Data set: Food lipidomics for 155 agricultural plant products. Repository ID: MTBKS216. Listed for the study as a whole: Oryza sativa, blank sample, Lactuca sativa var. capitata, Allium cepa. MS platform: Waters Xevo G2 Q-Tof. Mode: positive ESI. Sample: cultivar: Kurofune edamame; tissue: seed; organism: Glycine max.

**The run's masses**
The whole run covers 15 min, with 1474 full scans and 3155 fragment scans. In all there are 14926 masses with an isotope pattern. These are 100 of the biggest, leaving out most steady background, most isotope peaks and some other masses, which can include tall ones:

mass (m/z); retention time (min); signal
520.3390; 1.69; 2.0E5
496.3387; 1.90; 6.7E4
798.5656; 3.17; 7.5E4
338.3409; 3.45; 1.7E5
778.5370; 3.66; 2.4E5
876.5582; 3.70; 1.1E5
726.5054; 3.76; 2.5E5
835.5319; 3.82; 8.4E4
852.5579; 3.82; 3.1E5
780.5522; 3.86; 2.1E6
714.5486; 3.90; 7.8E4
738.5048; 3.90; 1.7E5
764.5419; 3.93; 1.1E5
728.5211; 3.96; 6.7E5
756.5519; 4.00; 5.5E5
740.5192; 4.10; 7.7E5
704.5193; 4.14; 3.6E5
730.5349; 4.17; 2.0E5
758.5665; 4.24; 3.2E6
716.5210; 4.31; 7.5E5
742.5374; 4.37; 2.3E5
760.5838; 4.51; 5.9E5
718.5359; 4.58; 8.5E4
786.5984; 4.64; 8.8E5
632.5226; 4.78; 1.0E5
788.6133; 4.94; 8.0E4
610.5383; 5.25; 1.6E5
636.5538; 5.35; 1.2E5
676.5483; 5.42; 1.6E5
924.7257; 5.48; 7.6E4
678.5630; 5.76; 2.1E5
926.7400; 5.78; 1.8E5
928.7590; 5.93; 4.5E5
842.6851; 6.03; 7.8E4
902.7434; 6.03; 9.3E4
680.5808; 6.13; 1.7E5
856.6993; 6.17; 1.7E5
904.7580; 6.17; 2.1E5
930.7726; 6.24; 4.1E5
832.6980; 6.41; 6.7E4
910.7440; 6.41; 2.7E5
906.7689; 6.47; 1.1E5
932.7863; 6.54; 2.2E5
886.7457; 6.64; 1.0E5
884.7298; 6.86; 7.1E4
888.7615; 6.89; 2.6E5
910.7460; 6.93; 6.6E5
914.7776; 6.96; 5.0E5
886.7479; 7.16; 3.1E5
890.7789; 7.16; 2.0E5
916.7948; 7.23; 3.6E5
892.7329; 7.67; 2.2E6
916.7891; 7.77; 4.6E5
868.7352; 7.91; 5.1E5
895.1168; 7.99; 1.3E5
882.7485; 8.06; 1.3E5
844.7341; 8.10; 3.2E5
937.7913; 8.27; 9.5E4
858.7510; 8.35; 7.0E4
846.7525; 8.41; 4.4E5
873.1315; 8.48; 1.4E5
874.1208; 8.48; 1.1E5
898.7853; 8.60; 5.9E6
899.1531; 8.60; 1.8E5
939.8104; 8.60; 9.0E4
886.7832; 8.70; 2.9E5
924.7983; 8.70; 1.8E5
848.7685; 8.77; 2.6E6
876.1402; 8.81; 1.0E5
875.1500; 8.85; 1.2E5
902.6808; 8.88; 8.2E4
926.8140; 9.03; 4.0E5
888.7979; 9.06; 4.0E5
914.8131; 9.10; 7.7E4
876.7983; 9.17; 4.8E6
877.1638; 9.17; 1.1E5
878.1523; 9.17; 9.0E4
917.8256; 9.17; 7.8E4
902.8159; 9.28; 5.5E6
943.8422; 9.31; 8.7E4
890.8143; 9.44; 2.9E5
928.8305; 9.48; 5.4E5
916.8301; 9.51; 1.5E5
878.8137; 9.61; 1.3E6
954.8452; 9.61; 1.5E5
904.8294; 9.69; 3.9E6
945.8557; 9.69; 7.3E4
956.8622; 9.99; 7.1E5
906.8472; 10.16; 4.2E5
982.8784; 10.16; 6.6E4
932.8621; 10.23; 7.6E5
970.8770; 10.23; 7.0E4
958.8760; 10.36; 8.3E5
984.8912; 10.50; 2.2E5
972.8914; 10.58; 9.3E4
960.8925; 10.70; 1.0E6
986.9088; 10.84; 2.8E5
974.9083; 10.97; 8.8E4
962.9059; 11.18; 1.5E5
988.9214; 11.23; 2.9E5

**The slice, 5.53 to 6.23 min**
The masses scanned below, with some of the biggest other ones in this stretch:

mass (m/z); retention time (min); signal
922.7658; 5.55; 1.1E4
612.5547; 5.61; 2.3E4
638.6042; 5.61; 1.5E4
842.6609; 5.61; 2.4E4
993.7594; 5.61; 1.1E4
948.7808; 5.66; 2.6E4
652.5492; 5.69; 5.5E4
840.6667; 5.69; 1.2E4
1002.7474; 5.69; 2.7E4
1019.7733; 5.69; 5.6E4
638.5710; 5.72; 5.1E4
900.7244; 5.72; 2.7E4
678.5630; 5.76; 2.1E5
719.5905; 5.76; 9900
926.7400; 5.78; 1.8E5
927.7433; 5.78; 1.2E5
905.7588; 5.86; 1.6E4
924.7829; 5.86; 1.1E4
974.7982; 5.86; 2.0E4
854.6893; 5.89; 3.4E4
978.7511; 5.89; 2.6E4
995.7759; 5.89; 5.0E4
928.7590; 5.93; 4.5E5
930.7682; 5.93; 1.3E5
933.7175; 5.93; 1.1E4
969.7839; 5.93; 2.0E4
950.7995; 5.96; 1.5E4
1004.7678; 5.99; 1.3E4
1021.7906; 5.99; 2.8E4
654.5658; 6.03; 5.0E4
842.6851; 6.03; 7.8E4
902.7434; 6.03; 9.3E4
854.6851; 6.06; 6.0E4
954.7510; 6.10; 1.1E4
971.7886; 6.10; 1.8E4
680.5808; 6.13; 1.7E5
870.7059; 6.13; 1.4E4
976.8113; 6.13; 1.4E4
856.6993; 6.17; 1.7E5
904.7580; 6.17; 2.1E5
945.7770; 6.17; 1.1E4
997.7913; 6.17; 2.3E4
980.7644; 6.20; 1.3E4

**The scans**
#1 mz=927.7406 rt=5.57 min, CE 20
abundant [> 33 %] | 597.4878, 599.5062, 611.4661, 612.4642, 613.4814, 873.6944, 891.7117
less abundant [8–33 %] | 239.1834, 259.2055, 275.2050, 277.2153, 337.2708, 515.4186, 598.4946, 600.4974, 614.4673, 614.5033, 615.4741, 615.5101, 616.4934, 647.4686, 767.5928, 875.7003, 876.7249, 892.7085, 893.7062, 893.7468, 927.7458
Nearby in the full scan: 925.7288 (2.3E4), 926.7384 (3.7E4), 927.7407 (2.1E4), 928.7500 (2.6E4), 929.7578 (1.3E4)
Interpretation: Ion formula C57H100NO8+; adduct and structure open. (p = 0.97) Class: Glycerolipids. The selected precursor is its M+1 isotope peak.

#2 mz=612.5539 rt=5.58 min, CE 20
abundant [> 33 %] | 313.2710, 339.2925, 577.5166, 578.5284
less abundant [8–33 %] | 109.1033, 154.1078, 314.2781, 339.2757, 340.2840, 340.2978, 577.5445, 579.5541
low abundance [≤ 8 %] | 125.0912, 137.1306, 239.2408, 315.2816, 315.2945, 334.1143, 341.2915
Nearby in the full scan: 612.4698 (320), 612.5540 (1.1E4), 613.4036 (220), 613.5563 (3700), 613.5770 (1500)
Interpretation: Ion formula C37H74NO5+; adduct and structure open. This scan alone may not settle the call.

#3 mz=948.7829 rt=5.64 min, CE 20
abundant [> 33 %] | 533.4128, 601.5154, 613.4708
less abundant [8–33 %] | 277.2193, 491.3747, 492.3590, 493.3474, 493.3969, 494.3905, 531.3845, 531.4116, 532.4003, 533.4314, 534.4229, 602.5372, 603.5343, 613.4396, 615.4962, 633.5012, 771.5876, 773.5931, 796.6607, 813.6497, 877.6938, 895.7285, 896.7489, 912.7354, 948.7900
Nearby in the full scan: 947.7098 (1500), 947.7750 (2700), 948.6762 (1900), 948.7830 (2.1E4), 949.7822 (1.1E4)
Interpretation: Tentative composition C57H106NO9+. (p = 0.83).
Assigned peaks:
948.7900: C57H106NO9+ (precursor)
896.7489: C57H100O7+•
615.4962: C39H67O5+
613.4708: C35H65O8+
603.5343: C39H71O4+
602.5372: C35H72NO6+
601.5154: C39H69O4+
532.4003: C32H54NO5+
494.3905: C37H50+•
493.3474: C36H45O+
492.3590: C33H48O3+•
491.3747: C30H51O5+

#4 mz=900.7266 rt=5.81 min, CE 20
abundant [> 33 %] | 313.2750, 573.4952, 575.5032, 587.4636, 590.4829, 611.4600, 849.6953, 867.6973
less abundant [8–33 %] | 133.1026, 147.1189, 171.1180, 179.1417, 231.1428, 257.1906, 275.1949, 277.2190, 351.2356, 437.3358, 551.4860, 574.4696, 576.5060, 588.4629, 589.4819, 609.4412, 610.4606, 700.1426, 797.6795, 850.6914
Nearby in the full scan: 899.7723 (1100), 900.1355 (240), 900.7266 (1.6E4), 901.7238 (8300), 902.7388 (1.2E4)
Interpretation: Tentative composition C55H98NO8+.

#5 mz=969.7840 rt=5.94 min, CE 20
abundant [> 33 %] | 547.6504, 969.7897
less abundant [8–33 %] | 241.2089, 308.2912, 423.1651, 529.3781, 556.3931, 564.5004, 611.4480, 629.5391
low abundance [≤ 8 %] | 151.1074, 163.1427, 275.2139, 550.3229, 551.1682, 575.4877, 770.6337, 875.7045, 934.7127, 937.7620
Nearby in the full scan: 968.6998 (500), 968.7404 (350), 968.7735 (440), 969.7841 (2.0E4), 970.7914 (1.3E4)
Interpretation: Tentative composition C59H105N2O8+. This ion alone may not settle the call.

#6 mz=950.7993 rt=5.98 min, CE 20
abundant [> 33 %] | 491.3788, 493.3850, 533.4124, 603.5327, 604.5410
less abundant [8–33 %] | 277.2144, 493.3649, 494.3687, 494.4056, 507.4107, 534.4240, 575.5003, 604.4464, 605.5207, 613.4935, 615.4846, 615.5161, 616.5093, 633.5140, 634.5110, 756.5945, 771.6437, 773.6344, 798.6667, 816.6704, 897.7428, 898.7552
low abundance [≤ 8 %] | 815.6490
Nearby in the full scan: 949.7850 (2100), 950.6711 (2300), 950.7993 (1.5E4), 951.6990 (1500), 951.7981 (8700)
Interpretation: Tentative composition C57H108NO9+. (p = 0.61).
Assigned peaks:
756.5945: C43H82NO9+
616.5093: C39H68O5+•
615.5161: C36H71O7+
615.4846: C35H67O8+
604.5410: C39H72O4+•
603.5327: C39H71O4+
575.5003: C37H67O4+
494.4056: C26H56NO7+
494.3687: C25H52NO8+
493.3850: C37H49+
493.3649: C33H49O3+

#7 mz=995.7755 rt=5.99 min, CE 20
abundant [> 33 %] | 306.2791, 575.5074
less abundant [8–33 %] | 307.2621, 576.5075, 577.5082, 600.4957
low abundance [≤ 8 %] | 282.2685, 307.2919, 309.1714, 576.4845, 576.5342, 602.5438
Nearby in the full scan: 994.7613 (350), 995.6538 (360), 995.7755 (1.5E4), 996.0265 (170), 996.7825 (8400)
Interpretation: C57H108N2O9P+; most likely C57H104NO9P as [M+NH4]+. No structure assigned. (p = 0.91). Class: Glycerophospholipids.
Assigned peaks:
576.5342: C37H70NO3+
307.2621: C20H35O2+
306.2791: C20H36NO+

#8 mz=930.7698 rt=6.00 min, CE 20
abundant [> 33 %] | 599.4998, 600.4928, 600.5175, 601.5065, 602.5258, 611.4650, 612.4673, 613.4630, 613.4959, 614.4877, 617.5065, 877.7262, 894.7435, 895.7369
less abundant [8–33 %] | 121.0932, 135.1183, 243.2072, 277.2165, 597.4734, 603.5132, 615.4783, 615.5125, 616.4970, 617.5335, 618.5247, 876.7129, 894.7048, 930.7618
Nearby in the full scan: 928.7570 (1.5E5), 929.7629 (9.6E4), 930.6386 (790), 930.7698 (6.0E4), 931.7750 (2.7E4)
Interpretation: Tentative composition C57H102NO8+. The selected precursor is its M+2 isotope peak.

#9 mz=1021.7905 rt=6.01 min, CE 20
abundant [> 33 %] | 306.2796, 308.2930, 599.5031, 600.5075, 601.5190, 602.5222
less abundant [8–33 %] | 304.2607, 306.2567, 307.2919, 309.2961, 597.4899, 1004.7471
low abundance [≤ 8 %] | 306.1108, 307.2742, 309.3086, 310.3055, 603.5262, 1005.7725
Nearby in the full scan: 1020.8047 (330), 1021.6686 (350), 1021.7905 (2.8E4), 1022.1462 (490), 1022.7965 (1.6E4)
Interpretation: C59H110N2O9P+; most likely C59H106NO9P as [M+NH4]+. No structure assigned. (p = 0.71).
Assigned peaks:
308.2930: C20H38NO+
306.2796: C20H36NO+
Chance of each structure for C59H106NO9P [M+NH4]+:
CCCCCC=CCC=CCCCCCCCC(=O)NCCOP(=O)(O)OCC(COC(=O)CCCCCCCC=CCCCCCCCC)OC(=O)CCCCCCCC=CCC=CCCCCC 0.18
other 0.82

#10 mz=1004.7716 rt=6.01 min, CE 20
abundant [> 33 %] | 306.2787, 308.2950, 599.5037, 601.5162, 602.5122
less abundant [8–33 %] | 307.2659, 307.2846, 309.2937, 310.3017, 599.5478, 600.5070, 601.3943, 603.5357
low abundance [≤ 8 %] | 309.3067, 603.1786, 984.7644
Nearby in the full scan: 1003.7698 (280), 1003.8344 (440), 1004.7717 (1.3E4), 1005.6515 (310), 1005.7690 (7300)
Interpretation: Comes out with scan 9, and the two masses fit one molecule, C59H106NO9P, as [M+NH4]+ there and [M+H]+ here. The ion is then C59H107NO9P+.
Assigned peaks:
603.5357: C39H71O4+
602.5122: C38H68NO4+
601.5162: C39H69O4+
599.5037: C39H67O4+
308.2950: C20H38NO+
306.2787: C20H36NO+

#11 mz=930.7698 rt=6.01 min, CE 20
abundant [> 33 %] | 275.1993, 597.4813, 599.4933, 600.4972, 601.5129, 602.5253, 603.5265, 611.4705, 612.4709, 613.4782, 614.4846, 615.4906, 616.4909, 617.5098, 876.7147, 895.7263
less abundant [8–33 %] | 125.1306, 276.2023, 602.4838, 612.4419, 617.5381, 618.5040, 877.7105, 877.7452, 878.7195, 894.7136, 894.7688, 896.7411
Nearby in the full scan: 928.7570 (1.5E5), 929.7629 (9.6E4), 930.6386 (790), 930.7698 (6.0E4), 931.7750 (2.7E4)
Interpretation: Tentative composition C57H102NO8+. The selected precursor is its M+2 isotope peak.

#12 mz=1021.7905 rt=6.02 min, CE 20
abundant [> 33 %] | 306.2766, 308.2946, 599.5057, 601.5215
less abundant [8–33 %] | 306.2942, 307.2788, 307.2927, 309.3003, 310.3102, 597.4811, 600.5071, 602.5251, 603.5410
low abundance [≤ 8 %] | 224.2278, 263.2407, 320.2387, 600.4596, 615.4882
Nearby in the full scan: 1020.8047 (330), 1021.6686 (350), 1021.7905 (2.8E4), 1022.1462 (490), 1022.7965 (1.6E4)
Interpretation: C59H110N2O9P+; most likely C59H106NO9P as [M+NH4]+. No structure assigned. (p = 0.70).
Assigned peaks:
320.2387: C23H30N+
310.3102: C20H40NO+
308.2946: C20H38NO+
Chance of each structure for C59H106NO9P [M+NH4]+:
CCCCCC=CCC=CCCCCCCCC(=O)NCCOP(=O)(O)OCC(COC(=O)CCCCCCCC=CCCCCCCCC)OC(=O)CCCCCCCC=CCC=CCCCCC 0.18
other 0.82

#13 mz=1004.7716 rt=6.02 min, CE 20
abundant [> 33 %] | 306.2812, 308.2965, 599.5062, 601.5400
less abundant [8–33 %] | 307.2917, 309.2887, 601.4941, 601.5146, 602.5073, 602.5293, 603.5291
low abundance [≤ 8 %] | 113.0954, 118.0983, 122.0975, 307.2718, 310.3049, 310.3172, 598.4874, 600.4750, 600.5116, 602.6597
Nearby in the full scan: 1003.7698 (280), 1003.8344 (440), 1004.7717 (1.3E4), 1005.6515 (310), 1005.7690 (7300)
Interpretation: Comes out with scan 9, and together they fit one molecule, C59H106NO9P, as [M+NH4]+ there and [M+H]+ here. So this ion is probably C59H107NO9P+.
Assigned peaks:
602.6597: C42H84N+
601.5400: C36H73O6+
601.4941: C35H70O5P+
600.4750: C34H67NO5P+
599.5062: C39H67O4+
308.2965: C20H38NO+
113.0954: C7H13O+
Chance of each structure for C59H106NO9P [M+H]+:
CCCCCC=CCC=CCCCCCCCC(=O)NCCOP(=O)(O)OCC(COC(=O)CCCCCCCC=CCCCCCCCC)OC(=O)CCCCCCCC=CCC=CCCCCC 0.13
CCCCCC=CCC=CCCCCCCCCCC(=O)OC(COC(=O)CCCCC=CCCCCCCCCC)COP(=O)(O)OCCNC(=O)CCCCCCCC=CCC=CCCCCC 0.03
other 0.84

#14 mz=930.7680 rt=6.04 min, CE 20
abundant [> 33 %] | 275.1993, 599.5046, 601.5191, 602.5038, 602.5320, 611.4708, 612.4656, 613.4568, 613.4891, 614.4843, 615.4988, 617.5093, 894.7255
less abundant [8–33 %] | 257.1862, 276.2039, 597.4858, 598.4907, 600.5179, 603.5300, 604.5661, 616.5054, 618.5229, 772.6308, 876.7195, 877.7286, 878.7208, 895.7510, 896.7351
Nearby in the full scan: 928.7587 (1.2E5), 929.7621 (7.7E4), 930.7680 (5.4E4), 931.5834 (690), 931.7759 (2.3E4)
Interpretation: Tentative composition C57H102NO8+. The selected precursor is its M+2 isotope peak. (p = 0.80)

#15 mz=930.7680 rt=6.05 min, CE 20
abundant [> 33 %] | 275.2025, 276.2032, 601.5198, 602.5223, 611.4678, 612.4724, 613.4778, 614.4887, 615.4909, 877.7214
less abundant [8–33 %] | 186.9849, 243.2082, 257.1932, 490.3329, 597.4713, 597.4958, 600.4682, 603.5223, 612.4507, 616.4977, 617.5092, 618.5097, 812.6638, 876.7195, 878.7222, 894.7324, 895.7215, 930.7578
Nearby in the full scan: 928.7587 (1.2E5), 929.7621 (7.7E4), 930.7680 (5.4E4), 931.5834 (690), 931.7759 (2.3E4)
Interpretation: Tentative composition C57H102NO8+. The selected precursor is its M+2 isotope peak.

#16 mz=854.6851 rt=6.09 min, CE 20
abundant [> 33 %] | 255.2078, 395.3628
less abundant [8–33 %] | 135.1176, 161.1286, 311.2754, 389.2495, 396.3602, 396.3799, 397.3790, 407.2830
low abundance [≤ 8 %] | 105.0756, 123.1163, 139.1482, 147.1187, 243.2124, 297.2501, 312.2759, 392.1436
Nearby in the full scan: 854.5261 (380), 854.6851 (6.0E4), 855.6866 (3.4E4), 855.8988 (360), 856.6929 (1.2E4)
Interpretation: Ion formula C53H92NO7+; adduct and structure open. Much of the strong signal is not assigned to this ion.

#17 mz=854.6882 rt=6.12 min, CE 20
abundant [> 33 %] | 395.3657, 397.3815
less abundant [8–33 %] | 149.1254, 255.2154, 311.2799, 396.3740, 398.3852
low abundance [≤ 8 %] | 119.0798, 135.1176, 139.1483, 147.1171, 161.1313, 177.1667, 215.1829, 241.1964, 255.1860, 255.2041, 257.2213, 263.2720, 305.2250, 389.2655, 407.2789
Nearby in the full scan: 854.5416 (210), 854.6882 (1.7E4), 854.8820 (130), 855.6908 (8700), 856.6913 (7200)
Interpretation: Tentative composition C53H92NO7+. (p = 0.61). Class: Steroids and steroid derivatives.
Assigned peaks:
407.2789: C24H39O5+
397.3815: C29H49+
395.3657: C29H47+
305.2250: C23H29+
263.2720: C19H35+
241.1964: C18H25+
147.1171: C11H15+
139.1483: C10H19+
135.1176: C10H15+

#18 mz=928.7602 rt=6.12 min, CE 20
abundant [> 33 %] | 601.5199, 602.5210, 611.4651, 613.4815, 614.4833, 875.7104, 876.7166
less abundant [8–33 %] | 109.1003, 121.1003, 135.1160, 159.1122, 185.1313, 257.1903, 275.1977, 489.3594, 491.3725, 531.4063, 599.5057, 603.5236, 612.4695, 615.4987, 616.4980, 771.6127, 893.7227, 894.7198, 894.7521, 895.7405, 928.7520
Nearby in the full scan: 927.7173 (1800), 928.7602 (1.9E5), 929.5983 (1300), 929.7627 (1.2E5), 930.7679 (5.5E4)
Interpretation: Tentative composition C57H102NO8+.
Assigned peaks:
928.7520: C57H102NO8+ (precursor)
894.7198: C56H96NO7+
893.7227: C57H97O7+
876.7166: C57H96O6+•
875.7104: C57H95O6+
771.6127: C48H83O7+
615.4987: C39H67O5+
613.4815: C39H65O5+
611.4651: C39H63O5+
601.5199: C39H69O4+
599.5057: C39H67O4+
531.4063: C33H55O5+
491.3725: C30H51O5+
489.3594: C30H49O5+
257.1903: C18H25O+
135.1160: C10H15+
121.1003: C9H13+
109.1003: C8H13+

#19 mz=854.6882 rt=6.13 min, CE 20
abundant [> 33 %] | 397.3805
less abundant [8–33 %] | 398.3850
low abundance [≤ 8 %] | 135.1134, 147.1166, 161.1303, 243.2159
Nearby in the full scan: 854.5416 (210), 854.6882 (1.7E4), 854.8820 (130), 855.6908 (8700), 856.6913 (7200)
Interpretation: Tentative composition C53H92NO7+. This scan alone may not settle the call.

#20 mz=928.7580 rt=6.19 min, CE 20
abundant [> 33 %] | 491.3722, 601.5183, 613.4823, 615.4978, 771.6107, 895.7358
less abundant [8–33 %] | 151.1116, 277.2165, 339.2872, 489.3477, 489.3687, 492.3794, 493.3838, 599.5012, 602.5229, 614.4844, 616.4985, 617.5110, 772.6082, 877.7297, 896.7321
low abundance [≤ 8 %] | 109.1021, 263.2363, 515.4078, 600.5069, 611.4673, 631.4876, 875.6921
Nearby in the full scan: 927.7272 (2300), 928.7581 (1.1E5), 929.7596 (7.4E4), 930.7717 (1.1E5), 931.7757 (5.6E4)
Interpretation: C57H102NO8+; most likely C57H98O8 as [M+NH4]+. No structure assigned. (p = 0.93). Class: Glycerolipids.
Assigned peaks:
896.7321: C56H98NO7+
772.6082: C47H82NO7+
771.6107: C48H83O7+
617.5110: C39H69O5+
615.4978: C39H67O5+
613.4823: C39H65O5+
611.4673: C39H63O5+
601.5183: C39H69O4+
599.5012: C39H67O4+
515.4078: C33H55O4+
493.3838: C37H49+
492.3794: C30H52O5+•
491.3722: C30H51O5+
489.3477: C29H47NO5+•
277.2165: C18H29O2+
263.2363: C18H31O+
151.1116: C10H15O+
109.1021: C8H13+

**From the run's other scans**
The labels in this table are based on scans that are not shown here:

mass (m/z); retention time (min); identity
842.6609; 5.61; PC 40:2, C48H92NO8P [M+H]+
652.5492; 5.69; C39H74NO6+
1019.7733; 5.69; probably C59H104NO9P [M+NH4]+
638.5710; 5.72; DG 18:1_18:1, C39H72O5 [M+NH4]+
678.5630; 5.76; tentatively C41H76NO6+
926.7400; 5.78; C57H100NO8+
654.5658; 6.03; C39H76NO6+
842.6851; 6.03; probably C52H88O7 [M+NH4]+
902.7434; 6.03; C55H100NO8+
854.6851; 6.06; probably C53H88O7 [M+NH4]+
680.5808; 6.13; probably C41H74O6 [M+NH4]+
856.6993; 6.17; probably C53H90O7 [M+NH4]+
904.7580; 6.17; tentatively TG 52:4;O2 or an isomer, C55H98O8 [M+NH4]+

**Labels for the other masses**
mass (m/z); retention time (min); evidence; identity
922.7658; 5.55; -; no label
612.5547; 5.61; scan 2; probably C37H74NO5+
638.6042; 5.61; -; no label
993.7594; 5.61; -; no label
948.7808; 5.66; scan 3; tentatively C57H106NO9+
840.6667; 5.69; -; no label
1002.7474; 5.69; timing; probably [M+H]+ of the molecule that gives 1019.7733 (C59H104NO9P)
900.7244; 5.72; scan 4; tentatively C55H98NO8+
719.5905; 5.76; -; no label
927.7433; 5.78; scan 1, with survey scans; probably an isotope peak of 926.7400
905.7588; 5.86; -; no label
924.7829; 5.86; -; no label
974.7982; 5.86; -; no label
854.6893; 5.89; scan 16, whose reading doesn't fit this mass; no label
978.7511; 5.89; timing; probably [M+H]+ of the molecule that gives 995.7759 (C57H104NO9P)
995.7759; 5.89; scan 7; probably C57H104NO9P [M+NH4]+
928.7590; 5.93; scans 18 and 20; probably C57H98O8 [M+NH4]+
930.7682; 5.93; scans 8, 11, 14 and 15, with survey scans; probably an isotope peak of 928.7590
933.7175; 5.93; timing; probably [M+Na]+ of the molecule that gives 928.7590 (C57H98O8)
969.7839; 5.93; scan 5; tentatively C59H105N2O8+
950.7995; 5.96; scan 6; tentatively C57H108NO9+
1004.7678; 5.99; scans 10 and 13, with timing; probably [M+H]+ of the molecule that gives 1021.7906 (C59H106NO9P)
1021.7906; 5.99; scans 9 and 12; probably C59H106NO9P [M+NH4]+
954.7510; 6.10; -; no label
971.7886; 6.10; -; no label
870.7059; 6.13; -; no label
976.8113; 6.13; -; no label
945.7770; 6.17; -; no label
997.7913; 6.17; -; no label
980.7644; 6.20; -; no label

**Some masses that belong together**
- At 5.69 min, 2 masses probably come from one molecule, C59H104NO9P: 1019.7733 [M+NH4]+ and 1002.7474 [M+H]+.
- At 5.89 min, 2 masses probably come from one molecule, C57H104NO9P: 995.7759 [M+NH4]+ and 978.7511 [M+H]+.
- At 5.93 min, 2 masses probably come from one molecule, C57H98O8: 928.7590 [M+NH4]+ and 933.7175 [M+Na]+.
- At 5.99 min, 2 masses probably come from one molecule, C59H106NO9P: 1021.7906 [M+NH4]+ and 1004.7678 [M+H]+.